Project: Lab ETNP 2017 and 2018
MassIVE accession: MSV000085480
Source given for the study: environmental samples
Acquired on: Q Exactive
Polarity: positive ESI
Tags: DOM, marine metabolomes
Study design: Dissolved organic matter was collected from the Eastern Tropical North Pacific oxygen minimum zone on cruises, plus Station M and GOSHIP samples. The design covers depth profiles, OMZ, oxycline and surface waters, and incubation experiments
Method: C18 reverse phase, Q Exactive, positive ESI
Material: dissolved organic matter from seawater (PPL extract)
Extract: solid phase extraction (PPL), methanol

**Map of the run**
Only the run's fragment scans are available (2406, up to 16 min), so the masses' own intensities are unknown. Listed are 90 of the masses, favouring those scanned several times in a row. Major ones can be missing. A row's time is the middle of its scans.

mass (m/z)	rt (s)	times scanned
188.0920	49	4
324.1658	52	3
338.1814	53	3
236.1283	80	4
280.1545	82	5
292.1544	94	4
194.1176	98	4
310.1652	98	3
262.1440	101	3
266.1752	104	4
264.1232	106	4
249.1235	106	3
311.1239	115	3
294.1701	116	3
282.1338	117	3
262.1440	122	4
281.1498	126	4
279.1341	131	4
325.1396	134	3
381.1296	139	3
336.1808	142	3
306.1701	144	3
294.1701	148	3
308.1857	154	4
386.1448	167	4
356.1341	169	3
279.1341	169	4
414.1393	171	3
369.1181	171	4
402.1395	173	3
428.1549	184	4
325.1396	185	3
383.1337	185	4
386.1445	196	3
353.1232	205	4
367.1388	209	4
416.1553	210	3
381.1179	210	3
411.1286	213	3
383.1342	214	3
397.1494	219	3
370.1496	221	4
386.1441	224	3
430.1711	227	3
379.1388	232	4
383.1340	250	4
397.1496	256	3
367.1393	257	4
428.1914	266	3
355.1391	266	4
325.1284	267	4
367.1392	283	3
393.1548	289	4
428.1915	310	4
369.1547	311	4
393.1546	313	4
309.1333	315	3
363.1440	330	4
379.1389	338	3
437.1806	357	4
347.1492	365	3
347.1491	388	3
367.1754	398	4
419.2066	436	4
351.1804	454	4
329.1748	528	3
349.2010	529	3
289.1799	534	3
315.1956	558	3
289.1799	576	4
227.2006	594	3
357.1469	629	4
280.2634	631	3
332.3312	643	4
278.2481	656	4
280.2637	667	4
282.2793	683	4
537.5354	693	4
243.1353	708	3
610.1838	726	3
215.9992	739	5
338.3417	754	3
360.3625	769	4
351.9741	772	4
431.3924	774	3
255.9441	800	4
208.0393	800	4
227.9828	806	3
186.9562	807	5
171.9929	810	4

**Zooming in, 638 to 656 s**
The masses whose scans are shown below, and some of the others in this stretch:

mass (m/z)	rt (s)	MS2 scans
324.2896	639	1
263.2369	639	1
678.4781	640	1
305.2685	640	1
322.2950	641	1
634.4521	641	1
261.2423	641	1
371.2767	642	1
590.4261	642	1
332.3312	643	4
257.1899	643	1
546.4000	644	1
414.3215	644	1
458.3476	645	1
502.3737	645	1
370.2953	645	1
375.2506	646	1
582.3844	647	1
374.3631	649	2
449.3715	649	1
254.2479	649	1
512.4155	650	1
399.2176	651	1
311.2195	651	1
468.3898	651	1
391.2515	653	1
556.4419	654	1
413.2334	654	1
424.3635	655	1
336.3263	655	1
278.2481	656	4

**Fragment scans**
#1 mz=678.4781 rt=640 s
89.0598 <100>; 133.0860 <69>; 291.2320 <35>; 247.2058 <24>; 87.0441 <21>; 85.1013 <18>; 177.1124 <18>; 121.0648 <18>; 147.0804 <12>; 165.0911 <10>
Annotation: [M+NH4]+ of C35H64O11; a weak lead is CCCCCCCCCc1ccc(OCCOCCOCCOCCOCCOCCOCCOCCOCCOCCO)cc1 or something close to it.
Possible structures for C35H64O11 [M+NH4]+ (probability):
  CCCCCCCCCc1ccc(OCCOCCOCCOCCOCCOCCOCCOCCOCCOCCO)cc1 (18%)
  CCCCCCC(C)(C)c1ccc(OCCOCCOCCOCCOCCOCCOCCOCCOCCOCCO)cc1 (14%)
  CC(C)CC(C)CC(C)c1ccc(OCCOCCOCCOCCOCCOCCOCCOCCOCCOCCO)cc1 (6%)
  not listed (62%)
Annotated peaks:
  291.2320 = C19H31O2+
  247.2058 = C17H27O+
  177.1124 = C8H17O4+
  165.0911 = C10H13O2+
  147.0804 = C10H11O+
  133.0860 = C6H13O3+
  121.0648 = C8H9O+
  89.0598 = C4H9O2+
  87.0441 = C4H7O2+
  85.1013 = C6H13+

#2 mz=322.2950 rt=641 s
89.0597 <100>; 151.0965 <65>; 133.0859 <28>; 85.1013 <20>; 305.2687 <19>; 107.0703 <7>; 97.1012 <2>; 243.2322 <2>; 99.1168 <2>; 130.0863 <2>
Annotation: [M+NH4]+ of C17H36O4; a weak lead is 2-[2-(2-undecoxyethoxy)ethoxy]ethanol, CCCCCCCCCCCOCCOCCOCCO or something close to it. Class: Organooxygen compounds.
Annotated peaks:
  305.2687 = C17H37O4+ loss of NH3
  151.0965 = C6H15O4+
  107.0703 = C4H11O3+
  85.1013 = C6H13+

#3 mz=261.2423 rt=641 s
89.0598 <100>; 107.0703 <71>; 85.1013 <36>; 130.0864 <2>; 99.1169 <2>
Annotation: [M+H]+ of C15H32O3; probably 2-(2-undecoxyethoxy)ethanol, CCCCCCCCCCCOCCOCCO or a near isomer. Class: Organooxygen compounds.
Annotated peaks:
  107.0703 = C4H11O3+
  85.1013 = C6H13+

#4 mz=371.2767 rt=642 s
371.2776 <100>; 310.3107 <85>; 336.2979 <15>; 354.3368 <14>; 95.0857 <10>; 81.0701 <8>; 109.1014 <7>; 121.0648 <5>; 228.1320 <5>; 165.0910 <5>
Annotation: Ion formula C19H40NaO5+; adduct and structure open. This ion alone may not settle the call.

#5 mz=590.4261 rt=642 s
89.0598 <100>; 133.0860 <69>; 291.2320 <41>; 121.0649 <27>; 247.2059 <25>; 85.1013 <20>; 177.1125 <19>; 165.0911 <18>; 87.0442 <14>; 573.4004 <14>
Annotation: [M+NH4]+ of C31H56O9; a weak lead is CCCCCCCCCc1ccc(OCCOCCOCCOCCOCCOCCOCCOCCO)cc1 or something close to it. Class: Phenol ethers.
Possible structures for C31H56O9 [M+NH4]+ (probability):
  CCCCCCCCCc1ccc(OCCOCCOCCOCCOCCOCCOCCOCCO)cc1 (30%)
  CCCCCCC(C)(C)c1ccc(OCCOCCOCCOCCOCCOCCOCCOCCO)cc1 (20%)
  not listed (50%)
Annotated peaks:
  573.4004 = C31H57O9+ loss of NH3
  291.2320 = C19H31O2+
  247.2059 = C17H27O+
  165.0911 = C10H13O2+
  121.0649 = C8H9O+
  87.0442 = C4H7O2+
  85.1013 = C6H13+

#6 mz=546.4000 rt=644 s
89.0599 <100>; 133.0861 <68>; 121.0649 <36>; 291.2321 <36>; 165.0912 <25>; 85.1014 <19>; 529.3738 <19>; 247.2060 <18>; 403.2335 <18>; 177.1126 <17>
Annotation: [M+NH4]+ of C29H52O8; a weak lead is CCCCCCCCCc1ccc(OCCOCCOCCOCCOCCOCCOCCO)cc1 or something close to it.
Possible structures for C29H52O8 [M+NH4]+ (probability):
  CCCCCCCCCc1ccc(OCCOCCOCCOCCOCCOCCOCCO)cc1 (22%)
  CCCCCCC(C)(C)c1ccc(OCCOCCOCCOCCOCCOCCOCCO)cc1 (18%)
  not listed (60%)
Annotated peaks:
  529.3738 = C29H53O8+ loss of NH3
  403.2335 = C20H35O8+
  291.2321 = C19H31O2+
  247.2060 = C17H27O+
  165.0912 = C10H13O2+
  121.0649 = C8H9O+
  85.1014 = C6H13+

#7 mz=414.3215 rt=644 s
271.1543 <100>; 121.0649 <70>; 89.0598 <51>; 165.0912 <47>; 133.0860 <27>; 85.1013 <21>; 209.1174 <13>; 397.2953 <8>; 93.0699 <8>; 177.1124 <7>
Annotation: Likely formula C23H40O5 ([M+NH4]+, ion C23H44NO5+).
Annotated peaks:
  397.2953 = C23H41O5+ loss of NH3
  271.1543 = C14H23O5+
  209.1174 = C12H17O3+
  165.0912 = C10H13O2+
  121.0649 = C8H9O+
  93.0699 = C7H9+
  85.1013 = C6H13+

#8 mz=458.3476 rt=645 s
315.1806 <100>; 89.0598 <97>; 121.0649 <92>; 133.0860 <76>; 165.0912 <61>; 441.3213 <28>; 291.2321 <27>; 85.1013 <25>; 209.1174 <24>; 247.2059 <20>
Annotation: Likely formula C25H44O6 ([M+NH4]+, ion C25H48NO6+).
Possible structures for C25H44O6 [M+NH4]+ (probability):
  CCCCCCC(C)(C)c1ccc(OCCOCCOCCOCCOCCO)cc1 (28%)
  CCCCCCCCCc1ccc(OCCOCCOCCOCCOCCO)cc1 (14%)
  not listed (58%)
Annotated peaks:
  441.3213 = C25H45O6+ loss of NH3
  315.1806 = C16H27O6+
  247.2059 = C17H27O+
  209.1174 = C12H17O3+
  165.0912 = C10H13O2+
  121.0649 = C8H9O+
  85.1013 = C6H13+

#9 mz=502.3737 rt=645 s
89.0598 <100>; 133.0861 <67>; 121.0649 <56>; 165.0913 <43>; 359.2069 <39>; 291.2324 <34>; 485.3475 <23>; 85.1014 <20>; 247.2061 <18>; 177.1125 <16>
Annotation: Likely formula C27H48O7 ([M+NH4]+, ion C27H52NO7+). Class: Benzene and substituted derivatives.
Possible structures for C27H48O7 [M+NH4]+ (probability):
  CCCCCCC(C)(C)c1ccc(OCCOCCOCCOCCOCCOCCO)cc1 (21%)
  CCCCCCCCCc1ccc(OCCOCCOCCOCCOCCOCCO)cc1 (14%)
  not listed (65%)
Annotated peaks:
  485.3475 = C27H49O7+ loss of NH3
  359.2069 = C18H31O7+
  247.2061 = C17H27O+
  165.0913 = C10H13O2+
  121.0649 = C8H9O+
  85.1014 = C6H13+

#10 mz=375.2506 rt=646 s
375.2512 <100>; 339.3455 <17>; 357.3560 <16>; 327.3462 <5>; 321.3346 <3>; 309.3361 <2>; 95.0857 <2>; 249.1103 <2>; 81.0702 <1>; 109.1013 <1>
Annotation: Ion formula C21H36NaO4+; adduct and structure open. This ion alone may not settle the call.

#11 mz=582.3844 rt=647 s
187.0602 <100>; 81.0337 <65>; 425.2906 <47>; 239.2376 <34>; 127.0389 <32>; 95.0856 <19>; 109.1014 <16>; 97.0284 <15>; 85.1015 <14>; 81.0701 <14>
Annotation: [M+NH4]+ of C28H52O11; a weak lead is CCCCCCCCCCCCCCCC(=O)OC1C(O)C(COC(C)=O)OC(OCC(O)C(O)CO)C1O or something close to it. Class: Saccharolipids.
Annotated peaks:
  239.2376 = C16H31O+
  187.0602 = C8H11O5+
  127.0389 = C6H7O3+
  109.1014 = C8H13+
  97.0284 = C5H5O2+
  95.0856 = C7H11+
  85.1015 = C6H13+
  81.0701 = C6H9+
  81.0337 = C5H5O+

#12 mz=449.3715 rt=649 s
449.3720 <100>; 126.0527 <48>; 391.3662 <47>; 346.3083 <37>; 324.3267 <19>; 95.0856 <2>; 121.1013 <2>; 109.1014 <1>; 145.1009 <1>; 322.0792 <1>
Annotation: [M+Na]+ of C25H50N2O3; a weak lead is carboxymethyl-dimethyl-[3-(octadecanoylamino)propyl]azanium, CCCCCCCCCCCCCCCCCC(=O)NCCC[N+](C)(C)CC(=O)[O-] or something close to it.
Annotated peaks:
  449.3720 = precursor
  391.3662 = C23H48N2NaO+ loss of C2H2O2
  346.3083 = C21H41NNaO+
  324.3267 = C21H42NO+
  126.0527 = C4H9NNaO2+

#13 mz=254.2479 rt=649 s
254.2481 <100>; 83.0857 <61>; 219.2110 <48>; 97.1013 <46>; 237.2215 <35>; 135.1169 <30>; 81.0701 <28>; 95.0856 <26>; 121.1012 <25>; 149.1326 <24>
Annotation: Likely formula C16H31NO ([M+H]+, ion C16H32NO+). Class: Fatty Acyls.
Annotated peaks:
  254.2481 = precursor
  237.2215 = C16H29O+ loss of NH3
  219.2110 = C16H27+ loss of H2O + NH3
  135.1169 = C10H15+
  121.1012 = C9H13+
  97.1013 = C7H13+
  95.0856 = C7H11+
  83.0857 = C6H11+
  81.0701 = C6H9+

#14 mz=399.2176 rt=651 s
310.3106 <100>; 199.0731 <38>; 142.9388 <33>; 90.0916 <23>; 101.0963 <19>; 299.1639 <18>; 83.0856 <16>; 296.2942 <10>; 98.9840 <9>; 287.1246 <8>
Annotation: Tentative composition C19H36NaO5S+. A better scan would help confirm this.

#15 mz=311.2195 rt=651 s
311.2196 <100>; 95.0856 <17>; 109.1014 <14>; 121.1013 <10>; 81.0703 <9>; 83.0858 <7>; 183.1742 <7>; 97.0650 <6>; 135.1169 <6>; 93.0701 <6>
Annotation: Likely formula C16H32O4 ([M+Na]+, ion C16H32NaO4+).
Annotated peaks:
  311.2196 = precursor
  183.1742 = C12H23O+
  135.1169 = C10H15+
  121.1013 = C9H13+
  109.1014 = C8H13+
  97.0650 = C6H9O+
  95.0856 = C7H11+
  93.0701 = C7H9+
  83.0858 = C6H11+
  81.0703 = C6H9+

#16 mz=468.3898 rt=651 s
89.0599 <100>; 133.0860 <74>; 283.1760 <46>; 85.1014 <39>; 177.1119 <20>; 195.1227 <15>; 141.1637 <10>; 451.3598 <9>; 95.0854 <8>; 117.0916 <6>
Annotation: Likely formula C24H50O7 ([M+NH4]+, ion C24H54NO7+).
Possible structures for C24H50O7 [M+NH4]+ (probability):
  Hexaethylene glycol monododecyl ether, CCCCCCCCCCCCOCCOCCOCCOCCOCCOCCO (38%)
  CCCCCCCCCCC(C)OCCOCCOCCOCCOCCOCCO (in silico) (5%)
  not listed (57%)
Annotated peaks:
  283.1760 = C12H27O7+
  195.1227 = C8H19O5+
  141.1637 = C10H21+
  117.0916 = C6H13O2+
  95.0854 = C7H11+
  85.1014 = C6H13+

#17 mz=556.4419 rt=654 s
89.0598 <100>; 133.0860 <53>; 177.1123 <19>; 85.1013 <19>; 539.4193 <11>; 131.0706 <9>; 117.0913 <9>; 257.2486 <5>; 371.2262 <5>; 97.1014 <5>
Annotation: [M+NH4]+ of C28H58O9; a weak lead is Octaethylene glycol monododecyl ether, CCCCCCCCCCCCOCCOCCOCCOCCOCCOCCOCCOCCO or something close to it. Class: Organooxygen compounds.
Annotated peaks:
  257.2486 = C16H33O2+
  177.1123 = C8H17O4+
  133.0860 = C6H13O3+
  131.0706 = C6H11O3+
  117.0913 = C6H13O2+
  97.1014 = C7H13+
  89.0598 = C4H9O2+
  85.1013 = C6H13+

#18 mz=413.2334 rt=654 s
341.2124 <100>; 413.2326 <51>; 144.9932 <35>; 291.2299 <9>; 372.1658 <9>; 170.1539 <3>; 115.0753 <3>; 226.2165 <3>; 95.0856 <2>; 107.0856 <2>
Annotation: Tentative composition C20H38NaO5S+. A better scan would help confirm this.
Annotated peaks:
  413.2326 = precursor
  341.2124 = C17H34NaO3S+ loss of C3H4O2
  291.2299 = C17H32NaO2+
  144.9932 = C3H6NaO3S+

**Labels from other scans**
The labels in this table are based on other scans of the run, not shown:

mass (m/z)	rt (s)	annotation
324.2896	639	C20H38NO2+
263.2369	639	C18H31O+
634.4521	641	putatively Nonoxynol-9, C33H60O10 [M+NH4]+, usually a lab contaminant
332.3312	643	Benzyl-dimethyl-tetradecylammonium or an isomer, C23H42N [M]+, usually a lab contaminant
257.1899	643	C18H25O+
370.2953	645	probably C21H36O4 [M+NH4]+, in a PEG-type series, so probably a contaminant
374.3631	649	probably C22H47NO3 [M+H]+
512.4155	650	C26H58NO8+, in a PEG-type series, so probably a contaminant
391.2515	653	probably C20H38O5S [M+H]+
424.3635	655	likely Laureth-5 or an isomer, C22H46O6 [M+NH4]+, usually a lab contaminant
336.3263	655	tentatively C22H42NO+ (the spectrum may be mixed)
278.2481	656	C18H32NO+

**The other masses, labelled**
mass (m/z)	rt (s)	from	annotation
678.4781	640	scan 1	tentatively CCCCCCCCCc1ccc(OCCOCCOCCOCCOCCOCCOCCOCCOCCOCCO)cc1 or an isomer, C35H64O11 [M+NH4]+, usually a lab contaminant
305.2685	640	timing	probably [M+H]+ of the molecule that gives 322.2950 (tentatively 2-[2-(2-undecoxyethoxy)ethoxy]ethanol or an isomer), usually a lab contaminant
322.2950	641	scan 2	tentatively 2-[2-(2-undecoxyethoxy)ethoxy]ethanol or an isomer, C17H36O4 [M+NH4]+, usually a lab contaminant
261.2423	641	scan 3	likely 2-(2-undecoxyethoxy)ethanol or an isomer, C15H32O3 [M+H]+, usually a lab contaminant
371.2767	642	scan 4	probably C19H40NaO5+
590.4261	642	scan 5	tentatively CCCCCCCCCc1ccc(OCCOCCOCCOCCOCCOCCOCCOCCO)cc1 or an isomer, C31H56O9 [M+NH4]+, usually a lab contaminant
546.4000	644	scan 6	tentatively CCCCCCCCCc1ccc(OCCOCCOCCOCCOCCOCCOCCO)cc1 or an isomer, C29H52O8 [M+NH4]+, usually a lab contaminant
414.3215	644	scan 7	probably C23H40O5 [M+NH4]+, in a PEG-type series, so probably a contaminant
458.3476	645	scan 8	probably C25H44O6 [M+NH4]+, in a PEG-type series, so probably a contaminant
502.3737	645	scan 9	probably C27H48O7 [M+NH4]+, in a PEG-type series, so probably a contaminant
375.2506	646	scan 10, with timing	probably [M+Na]+ of the molecule that gives 370.2953 (C21H36O4), in a PEG-type series, so probably a contaminant
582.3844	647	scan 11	tentatively CCCCCCCCCCCCCCCC(=O)OC1C(O)C(COC(C)=O)OC(OCC(O)C(O)CO)C1O or an isomer, C28H52O11 [M+NH4]+
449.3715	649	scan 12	tentatively carboxymethyl-dimethyl-[3-(octadecanoylamino)propyl]azanium or an isomer, C25H50N2O3 [M+Na]+, usually a lab contaminant
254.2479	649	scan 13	probably C16H31NO [M+H]+
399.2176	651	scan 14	tentatively C19H36NaO5S+
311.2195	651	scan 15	probably C16H32O4 [M+Na]+
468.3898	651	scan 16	probably C24H50O7 [M+NH4]+, in a PEG-type series, so probably a contaminant
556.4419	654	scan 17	tentatively Octaethylene glycol monododecyl ether or an isomer, C28H58O9 [M+NH4]+, usually a lab contaminant
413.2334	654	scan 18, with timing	probably [M+Na]+ of the molecule that gives 391.2515 (C20H38O5S)

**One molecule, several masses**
- At 641 s, 2 masses probably come from one molecule, tentatively 2-[2-(2-undecoxyethoxy)ethoxy]ethanol or an isomer (C17H36O4), usually a lab contaminant: 322.2950 [M+NH4]+ and 305.2685 [M+H]+.
- At 645 s, 2 masses probably come from one molecule, C21H36O4, in a PEG-type series, so probably a contaminant: 370.2953 [M+NH4]+ and 375.2506 [M+Na]+.
- At 653 s, 2 masses probably come from one molecule, C20H38O5S: 391.2515 [M+H]+ and 413.2334 [M+Na]+.